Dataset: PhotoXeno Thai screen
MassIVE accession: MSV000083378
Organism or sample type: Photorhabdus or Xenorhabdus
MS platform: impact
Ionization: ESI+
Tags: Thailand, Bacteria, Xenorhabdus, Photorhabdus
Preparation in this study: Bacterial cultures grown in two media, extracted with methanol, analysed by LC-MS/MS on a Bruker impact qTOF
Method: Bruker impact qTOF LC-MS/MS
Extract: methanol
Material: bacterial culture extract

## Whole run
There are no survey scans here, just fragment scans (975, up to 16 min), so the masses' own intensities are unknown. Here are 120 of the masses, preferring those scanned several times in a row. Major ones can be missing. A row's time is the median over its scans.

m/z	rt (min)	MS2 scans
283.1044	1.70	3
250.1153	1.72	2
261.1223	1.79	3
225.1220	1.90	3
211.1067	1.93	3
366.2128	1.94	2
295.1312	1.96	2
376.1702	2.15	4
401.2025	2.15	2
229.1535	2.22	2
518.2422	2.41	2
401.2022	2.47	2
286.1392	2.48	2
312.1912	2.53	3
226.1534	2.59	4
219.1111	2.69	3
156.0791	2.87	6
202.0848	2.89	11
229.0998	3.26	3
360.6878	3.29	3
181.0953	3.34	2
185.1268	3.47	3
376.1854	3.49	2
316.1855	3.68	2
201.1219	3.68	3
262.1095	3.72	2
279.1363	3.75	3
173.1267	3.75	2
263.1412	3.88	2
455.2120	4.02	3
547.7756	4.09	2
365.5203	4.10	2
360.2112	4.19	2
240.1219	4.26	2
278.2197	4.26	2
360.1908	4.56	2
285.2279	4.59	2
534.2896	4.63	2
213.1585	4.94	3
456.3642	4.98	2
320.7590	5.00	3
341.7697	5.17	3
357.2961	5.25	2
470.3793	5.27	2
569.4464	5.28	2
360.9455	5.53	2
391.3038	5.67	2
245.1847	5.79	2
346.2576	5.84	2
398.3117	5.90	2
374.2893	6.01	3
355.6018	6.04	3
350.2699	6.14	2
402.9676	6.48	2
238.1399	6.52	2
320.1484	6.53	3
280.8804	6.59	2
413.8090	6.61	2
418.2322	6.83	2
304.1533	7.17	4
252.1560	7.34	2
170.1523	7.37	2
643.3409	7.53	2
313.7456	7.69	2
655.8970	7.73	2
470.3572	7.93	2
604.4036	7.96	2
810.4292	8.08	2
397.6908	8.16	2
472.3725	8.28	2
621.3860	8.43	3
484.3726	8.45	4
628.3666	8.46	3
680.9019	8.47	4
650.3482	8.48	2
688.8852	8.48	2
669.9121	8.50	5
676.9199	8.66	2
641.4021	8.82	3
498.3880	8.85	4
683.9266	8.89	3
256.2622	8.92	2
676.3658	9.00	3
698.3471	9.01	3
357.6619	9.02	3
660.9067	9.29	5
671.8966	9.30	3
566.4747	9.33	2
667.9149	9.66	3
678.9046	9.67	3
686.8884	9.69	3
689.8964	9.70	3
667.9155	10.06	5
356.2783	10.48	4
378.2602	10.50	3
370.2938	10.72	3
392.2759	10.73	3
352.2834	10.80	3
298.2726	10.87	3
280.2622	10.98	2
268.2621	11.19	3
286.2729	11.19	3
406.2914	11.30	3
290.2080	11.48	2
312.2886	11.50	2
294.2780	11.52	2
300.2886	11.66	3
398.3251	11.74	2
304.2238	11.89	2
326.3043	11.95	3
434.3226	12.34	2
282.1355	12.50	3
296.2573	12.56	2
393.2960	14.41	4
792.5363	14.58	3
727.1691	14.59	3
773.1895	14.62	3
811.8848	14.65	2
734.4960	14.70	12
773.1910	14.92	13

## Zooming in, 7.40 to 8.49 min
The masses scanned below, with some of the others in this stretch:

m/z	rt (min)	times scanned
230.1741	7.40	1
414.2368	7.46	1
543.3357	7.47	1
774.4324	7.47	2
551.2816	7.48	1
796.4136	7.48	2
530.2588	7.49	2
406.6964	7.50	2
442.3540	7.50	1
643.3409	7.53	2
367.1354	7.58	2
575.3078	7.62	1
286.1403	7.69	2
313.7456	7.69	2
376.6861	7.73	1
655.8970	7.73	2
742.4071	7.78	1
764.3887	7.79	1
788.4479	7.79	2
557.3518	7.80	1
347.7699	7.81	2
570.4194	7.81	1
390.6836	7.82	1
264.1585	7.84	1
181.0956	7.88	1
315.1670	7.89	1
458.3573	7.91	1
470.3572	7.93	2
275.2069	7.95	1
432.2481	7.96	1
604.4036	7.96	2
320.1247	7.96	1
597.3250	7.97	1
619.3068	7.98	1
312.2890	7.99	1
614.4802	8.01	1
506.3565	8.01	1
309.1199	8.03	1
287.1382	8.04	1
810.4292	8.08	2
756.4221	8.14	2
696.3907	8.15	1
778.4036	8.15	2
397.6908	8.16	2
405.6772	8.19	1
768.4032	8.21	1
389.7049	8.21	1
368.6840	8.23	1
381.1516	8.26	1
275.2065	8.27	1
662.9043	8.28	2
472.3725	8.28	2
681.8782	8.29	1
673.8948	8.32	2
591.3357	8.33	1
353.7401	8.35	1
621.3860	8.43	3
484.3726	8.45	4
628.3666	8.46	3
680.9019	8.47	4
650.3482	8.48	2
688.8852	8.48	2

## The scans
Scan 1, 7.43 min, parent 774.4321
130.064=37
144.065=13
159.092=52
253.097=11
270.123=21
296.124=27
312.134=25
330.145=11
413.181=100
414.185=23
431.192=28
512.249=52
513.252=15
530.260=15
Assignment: Likely formula C38H59N7O10 ([M+H]+, ion C38H60N7O10+). Confidence 0.80.
Peak formulas, by exact mass: m/z 130.064 C9H8N+; m/z 144.065 C6H10NO3+; m/z 159.092 C10H11N2+

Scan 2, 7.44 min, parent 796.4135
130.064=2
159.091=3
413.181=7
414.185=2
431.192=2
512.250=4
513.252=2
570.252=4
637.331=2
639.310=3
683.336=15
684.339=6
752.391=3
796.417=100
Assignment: Elutes with scan 1, and together they fit one molecule, C38H59N7O10, as [M+H]+ there and [M+Na]+ here. That would make the ion C38H59N7NaO10+.
Peak formulas, by exact mass: m/z 130.064 C9H8N+; m/z 159.091 C10H11N2+; m/z 796.417 C38H59N7NaO10+ precursor

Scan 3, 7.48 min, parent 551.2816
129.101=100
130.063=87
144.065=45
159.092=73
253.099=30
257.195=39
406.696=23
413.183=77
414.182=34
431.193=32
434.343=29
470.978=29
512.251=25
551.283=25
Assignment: Unassigned.

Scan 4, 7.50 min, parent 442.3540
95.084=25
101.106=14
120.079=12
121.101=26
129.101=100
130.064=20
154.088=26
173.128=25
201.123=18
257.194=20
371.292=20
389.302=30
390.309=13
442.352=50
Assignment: Tentative composition C25H48NO5+. This scan alone may not settle the call. Confidence 0.69.
Peak formulas, by exact mass: m/z 95.084 C7H11+; m/z 121.101 C9H13+; m/z 371.292 C25H39O2+; m/z 389.302 C25H41O3+ loss of 2 H2O + NH3; m/z 442.352 C25H48NO5+ precursor

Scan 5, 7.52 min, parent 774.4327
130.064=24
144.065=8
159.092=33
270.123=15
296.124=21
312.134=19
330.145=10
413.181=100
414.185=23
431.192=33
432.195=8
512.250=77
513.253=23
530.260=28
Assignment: Likely formula C38H59N7O10 ([M+H]+, ion C38H60N7O10+). Confidence 0.80.
Peak formulas, by exact mass: m/z 130.064 C9H8N+; m/z 144.065 C6H10NO3+; m/z 159.092 C10H11N2+

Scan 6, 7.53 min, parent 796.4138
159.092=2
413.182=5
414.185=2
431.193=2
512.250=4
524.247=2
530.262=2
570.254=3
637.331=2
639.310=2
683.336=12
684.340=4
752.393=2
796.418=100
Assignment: Comes out with scan 1, and together they fit one molecule, C38H59N7O10, as [M+H]+ there and [M+Na]+ here. So this ion is probably C38H59N7NaO10+.
Peak formulas, by exact mass: m/z 159.092 C10H11N2+; m/z 796.418 C38H59N7NaO10+ precursor

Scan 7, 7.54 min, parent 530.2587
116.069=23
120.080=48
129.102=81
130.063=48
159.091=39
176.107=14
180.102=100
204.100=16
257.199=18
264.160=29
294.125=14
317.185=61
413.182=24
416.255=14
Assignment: Fragments with one fitting formula: 116.069 C5H10NO2+.

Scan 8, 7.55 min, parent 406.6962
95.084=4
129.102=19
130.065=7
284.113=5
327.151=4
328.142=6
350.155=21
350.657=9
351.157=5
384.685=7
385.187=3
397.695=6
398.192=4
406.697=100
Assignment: No confident match or formula.

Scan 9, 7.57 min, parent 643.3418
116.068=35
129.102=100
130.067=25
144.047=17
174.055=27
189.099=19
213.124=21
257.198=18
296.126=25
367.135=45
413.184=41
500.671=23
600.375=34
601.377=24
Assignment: Fragments with one fitting formula: 116.068 C5H10NO2+.

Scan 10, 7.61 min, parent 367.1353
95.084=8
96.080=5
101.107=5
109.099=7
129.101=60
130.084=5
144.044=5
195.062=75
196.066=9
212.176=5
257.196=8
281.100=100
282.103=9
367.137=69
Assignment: Unassigned.

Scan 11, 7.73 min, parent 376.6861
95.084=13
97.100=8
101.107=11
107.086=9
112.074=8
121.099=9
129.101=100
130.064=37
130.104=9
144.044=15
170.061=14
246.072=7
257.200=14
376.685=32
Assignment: Fragments with one fitting formula: 107.086 C8H11+, 101.107 C5H13N2+, 97.100 C7H13+.

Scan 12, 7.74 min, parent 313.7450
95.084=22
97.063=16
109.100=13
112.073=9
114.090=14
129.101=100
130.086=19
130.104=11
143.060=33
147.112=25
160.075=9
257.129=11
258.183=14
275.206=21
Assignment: Unassigned.

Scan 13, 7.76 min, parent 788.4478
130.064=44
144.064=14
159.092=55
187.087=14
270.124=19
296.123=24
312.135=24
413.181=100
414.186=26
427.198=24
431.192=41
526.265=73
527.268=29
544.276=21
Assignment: Tentative composition C39H62N7O10+. Confidence 0.63.
Peak formulas, by exact mass: m/z 130.064 C9H8N+; m/z 144.064 C6H10NO3+; m/z 159.092 C10H11N2+; m/z 187.087 C11H11N2O+; m/z 544.276 C27H38N5O7+

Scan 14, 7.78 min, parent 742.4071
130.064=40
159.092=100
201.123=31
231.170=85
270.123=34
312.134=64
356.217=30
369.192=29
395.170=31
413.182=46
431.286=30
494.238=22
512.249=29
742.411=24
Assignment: Likely formula C37H55N7O9 ([M+H]+, ion C37H56N7O9+). Confidence 0.93. Likely class: Peptidomimetics.
Peak formulas, by exact mass: m/z 130.064 C9H8N+; m/z 159.092 C10H11N2+; m/z 201.123 C9H17N2O3+; m/z 231.170 C11H23N2O3+; m/z 742.411 C37H56N7O9+ precursor

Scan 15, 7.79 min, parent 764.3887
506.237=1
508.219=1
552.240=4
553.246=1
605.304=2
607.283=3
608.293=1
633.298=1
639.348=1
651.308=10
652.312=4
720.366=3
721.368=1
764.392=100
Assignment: Comes out with scan 14, and together they fit one molecule, C37H55N7O9, as [M+H]+ there and [M+Na]+ here. That would make the ion C37H55N7NaO9+.

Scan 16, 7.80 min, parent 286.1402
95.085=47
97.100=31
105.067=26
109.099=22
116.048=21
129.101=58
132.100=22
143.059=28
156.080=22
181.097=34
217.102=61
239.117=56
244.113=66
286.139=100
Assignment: Ion formula C15H21NNaO3+; adduct and structure open. Another ion of the same compound would help confirm this. Some main peaks are unassigned, so the spectrum may be mixed.

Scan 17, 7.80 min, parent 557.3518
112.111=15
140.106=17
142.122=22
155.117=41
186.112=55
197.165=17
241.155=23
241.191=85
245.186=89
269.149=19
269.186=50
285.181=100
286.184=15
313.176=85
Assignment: Likely formula C27H48N4O8 ([M+H]+, ion C27H49N4O8+). Confidence 0.79.
Peak formulas, by exact mass: m/z 112.111 C7H14N+; m/z 140.106 C8H14NO+; m/z 142.122 C8H16NO+; m/z 155.117 C8H15N2O+; m/z 186.112 C9H16NO3+; m/z 197.165 C11H21N2O+; m/z 241.191 C13H25N2O2+; m/z 313.176 C15H25N2O5+

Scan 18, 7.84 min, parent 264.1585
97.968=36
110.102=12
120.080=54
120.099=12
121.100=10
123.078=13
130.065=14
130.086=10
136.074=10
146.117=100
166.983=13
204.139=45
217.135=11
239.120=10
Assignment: Tentative composition C15H22NO3+. Confidence 0.64.
Peak formulas, by exact mass: m/z 120.080 C8H10N+; m/z 121.100 C9H13+; m/z 123.078 C8H11O+; m/z 130.065 C9H8N+; m/z 130.086 C6H12NO2+; m/z 136.074 C8H10NO+; m/z 146.117 C7H16NO2+; m/z 204.139 C13H18NO+ loss of C2H4O2

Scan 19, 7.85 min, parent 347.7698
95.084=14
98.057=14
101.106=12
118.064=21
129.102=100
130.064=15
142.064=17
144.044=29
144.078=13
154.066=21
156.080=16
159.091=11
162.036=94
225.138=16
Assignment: Fragments with one fitting formula: 101.106 C5H13N2+.

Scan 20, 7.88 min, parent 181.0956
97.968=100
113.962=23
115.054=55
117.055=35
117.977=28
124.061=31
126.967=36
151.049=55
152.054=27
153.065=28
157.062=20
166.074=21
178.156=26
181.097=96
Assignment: Tentative composition C9H13N2O2+. The call may need more than this one scan. Some main peaks are unassigned, so the spectrum may be mixed.

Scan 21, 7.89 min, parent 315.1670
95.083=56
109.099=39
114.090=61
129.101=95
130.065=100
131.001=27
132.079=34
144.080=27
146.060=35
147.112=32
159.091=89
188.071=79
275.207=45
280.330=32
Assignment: Tentative composition C18H23N2O3+. Confidence 0.57.
Candidates, with the chance of each: Streptomycindole, CCC(C)=CCC(=O)NC(Cc1c[nH]c2ccccc12)C(=O)O as [M+H]+: 0.06; O=C(CCC1CCC1)NC(Cc1c[nH]c2ccccc12)C(=O)O as [M+H]+: 0.05; CC(O)CCCCC(=O)NC(Cc1c[nH]c2ccccc12)C(=O)O as [M+H-H2O]+ (in silico): 0.03; other: 0.86
Peak formulas, by exact mass: m/z 95.083 C7H11+; m/z 109.099 C8H13+; m/z 114.090 C6H12NO+; m/z 130.065 C9H8N+; m/z 132.079 C9H10N+; m/z 144.080 C10H10N+; m/z 146.060 C9H8NO+; m/z 147.112 C6H15N2O2+; m/z 159.091 C10H11N2+; m/z 188.071 C11H10NO2+

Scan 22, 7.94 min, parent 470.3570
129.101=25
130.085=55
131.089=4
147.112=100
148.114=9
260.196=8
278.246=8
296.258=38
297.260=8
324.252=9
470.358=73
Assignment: Tentative composition C25H48N3O5+. Confidence 0.54.
Peak formulas, by exact mass: m/z 130.085 C6H12NO2+; m/z 147.112 C6H15N2O2+; m/z 260.196 C12H26N3O3+; m/z 278.246 C18H32NO+; m/z 296.258 C18H34NO2+; m/z 324.252 C19H34NO3+; m/z 470.358 C25H48N3O5+ precursor

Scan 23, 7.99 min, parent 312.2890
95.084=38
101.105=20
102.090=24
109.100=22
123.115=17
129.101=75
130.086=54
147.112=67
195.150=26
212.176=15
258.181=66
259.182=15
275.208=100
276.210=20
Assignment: Fragments with one fitting formula: 101.105 C5H13N2+.

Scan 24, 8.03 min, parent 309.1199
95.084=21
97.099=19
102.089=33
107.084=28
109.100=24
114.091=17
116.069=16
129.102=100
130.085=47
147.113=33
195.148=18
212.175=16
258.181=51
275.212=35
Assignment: Fragments with one fitting formula: 116.069 C5H10NO2+, 97.099 C7H13+.

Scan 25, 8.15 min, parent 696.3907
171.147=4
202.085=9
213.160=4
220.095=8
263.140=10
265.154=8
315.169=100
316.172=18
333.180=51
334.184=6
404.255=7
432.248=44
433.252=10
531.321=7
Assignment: Not annotated.

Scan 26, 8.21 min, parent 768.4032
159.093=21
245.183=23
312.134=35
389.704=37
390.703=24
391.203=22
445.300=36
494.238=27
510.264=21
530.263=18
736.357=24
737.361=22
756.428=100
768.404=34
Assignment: Precursor loses CH5N to 737.361.

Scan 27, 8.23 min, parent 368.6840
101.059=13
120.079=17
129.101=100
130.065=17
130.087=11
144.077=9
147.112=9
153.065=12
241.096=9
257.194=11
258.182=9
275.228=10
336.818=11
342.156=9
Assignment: No annotation.

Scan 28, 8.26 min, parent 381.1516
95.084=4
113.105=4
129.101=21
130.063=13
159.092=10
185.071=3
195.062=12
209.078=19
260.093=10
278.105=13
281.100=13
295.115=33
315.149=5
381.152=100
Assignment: Fragments with one fitting formula: 113.105 C6H13N2+.

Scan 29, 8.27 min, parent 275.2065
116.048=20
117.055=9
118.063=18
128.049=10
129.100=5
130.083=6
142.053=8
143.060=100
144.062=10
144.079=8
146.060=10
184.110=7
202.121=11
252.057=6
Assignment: Formula candidates: C12H27N4O3+ 0.15.

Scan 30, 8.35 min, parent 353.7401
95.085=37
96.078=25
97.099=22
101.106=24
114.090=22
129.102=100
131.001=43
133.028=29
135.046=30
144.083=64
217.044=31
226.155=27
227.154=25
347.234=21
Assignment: Fragments with one fitting formula: 101.106 C5H13N2+, 97.099 C7H13+.

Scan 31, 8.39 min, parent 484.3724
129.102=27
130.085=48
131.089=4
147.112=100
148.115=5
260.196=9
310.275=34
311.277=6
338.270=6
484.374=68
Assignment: Likely formula C26H49N3O5 ([M+H]+, ion C26H50N3O5+). Confidence 0.84.
Peak formulas, by exact mass: m/z 130.085 C6H12NO2+; m/z 147.112 C6H15N2O2+; m/z 260.196 C12H26N3O3+; m/z 310.275 C19H36NO2+; m/z 484.374 C26H50N3O5+ precursor

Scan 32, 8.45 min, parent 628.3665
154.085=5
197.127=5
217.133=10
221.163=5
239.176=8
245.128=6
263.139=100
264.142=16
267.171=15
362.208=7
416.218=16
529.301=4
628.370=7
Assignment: Tentative composition C33H50N5O7+. Confidence 0.56.
Peak formulas, by exact mass: m/z 154.085 C8H12NO2+; m/z 197.127 C10H17N2O2+; m/z 217.133 C13H17N2O+; m/z 221.163 C13H21N2O+; m/z 245.128 C14H17N2O2+; m/z 416.218 C22H30N3O5+; m/z 529.301 C28H41N4O6+ loss of C5H9NO; m/z 628.370 C33H50N5O7+ precursor

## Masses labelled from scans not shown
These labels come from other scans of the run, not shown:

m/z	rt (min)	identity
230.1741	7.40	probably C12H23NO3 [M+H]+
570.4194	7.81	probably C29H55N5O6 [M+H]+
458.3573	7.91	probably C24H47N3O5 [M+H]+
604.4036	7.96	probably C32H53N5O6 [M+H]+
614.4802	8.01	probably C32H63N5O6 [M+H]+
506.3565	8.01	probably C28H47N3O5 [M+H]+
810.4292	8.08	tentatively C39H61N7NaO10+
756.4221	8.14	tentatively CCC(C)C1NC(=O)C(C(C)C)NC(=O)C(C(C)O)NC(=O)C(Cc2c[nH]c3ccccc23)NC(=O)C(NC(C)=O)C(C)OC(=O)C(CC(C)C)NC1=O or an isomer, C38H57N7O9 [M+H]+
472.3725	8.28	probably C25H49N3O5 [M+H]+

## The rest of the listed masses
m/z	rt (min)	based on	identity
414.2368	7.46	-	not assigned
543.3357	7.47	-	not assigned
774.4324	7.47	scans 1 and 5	probably C38H59N7O10 [M+H]+
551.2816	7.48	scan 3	not assigned
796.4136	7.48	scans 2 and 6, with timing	probably [M+Na]+ of the molecule that gives 774.4324 (C38H59N7O10)
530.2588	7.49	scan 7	not assigned
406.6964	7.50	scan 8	not assigned
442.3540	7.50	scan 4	tentatively C25H48NO5+
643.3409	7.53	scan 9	not assigned
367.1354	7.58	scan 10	not assigned
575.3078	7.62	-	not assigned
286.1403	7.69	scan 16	probably C15H21NNaO3+ (the spectrum may be mixed)
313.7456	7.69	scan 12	not assigned
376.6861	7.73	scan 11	not assigned
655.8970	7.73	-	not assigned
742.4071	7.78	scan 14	probably C37H55N7O9 [M+H]+
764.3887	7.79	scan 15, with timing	probably [M+Na]+ of the molecule that gives 742.4071 (C37H55N7O9)
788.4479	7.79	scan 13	tentatively C39H62N7O10+
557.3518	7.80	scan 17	probably C27H48N4O8 [M+H]+
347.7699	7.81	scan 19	not assigned
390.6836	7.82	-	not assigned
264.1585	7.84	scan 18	tentatively C15H22NO3+
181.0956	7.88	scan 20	tentatively C9H13N2O2+ (the spectrum may be mixed)
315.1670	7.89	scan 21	tentatively C18H23N2O3+
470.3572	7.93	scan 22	tentatively C25H48N3O5+
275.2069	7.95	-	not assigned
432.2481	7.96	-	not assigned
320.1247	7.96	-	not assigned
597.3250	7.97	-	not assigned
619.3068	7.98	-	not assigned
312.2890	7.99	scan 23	not assigned
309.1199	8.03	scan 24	not assigned
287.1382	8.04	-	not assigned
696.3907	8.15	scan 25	not assigned
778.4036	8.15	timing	probably [M+Na]+ of the molecule that gives 756.4221 (C38H57N7O9)
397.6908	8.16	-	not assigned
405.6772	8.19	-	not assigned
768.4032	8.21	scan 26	not assigned
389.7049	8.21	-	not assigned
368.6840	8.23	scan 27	not assigned
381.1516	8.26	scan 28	not assigned
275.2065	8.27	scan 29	not assigned
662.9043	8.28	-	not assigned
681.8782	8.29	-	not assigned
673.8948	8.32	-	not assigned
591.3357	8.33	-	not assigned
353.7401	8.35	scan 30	not assigned
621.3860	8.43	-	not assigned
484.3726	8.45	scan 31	probably C26H49N3O5 [M+H]+
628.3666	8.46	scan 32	tentatively C33H50N5O7+
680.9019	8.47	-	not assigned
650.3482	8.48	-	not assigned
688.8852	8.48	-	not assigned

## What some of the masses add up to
- At 7.47 min, 2 masses probably come from one molecule, C38H59N7O10: 774.4324 [M+H]+ and 796.4136 [M+Na]+.
- At 7.78 min, 2 masses probably come from one molecule, C37H55N7O9: 742.4071 [M+H]+ and 764.3887 [M+Na]+.
- At 8.14 min, 2 masses probably come from one molecule, tentatively CCC(C)C1NC(=O)C(C(C)C)NC(=O)C(C(C)O)NC(=O)C(Cc2c[nH]c3ccccc23)NC(=O)C(NC(C)=O)C(C)OC(=O)C(CC(C)C)NC1=O or an isomer (C38H57N7O9): 756.4221 [M+H]+ and 778.4036 [M+Na]+.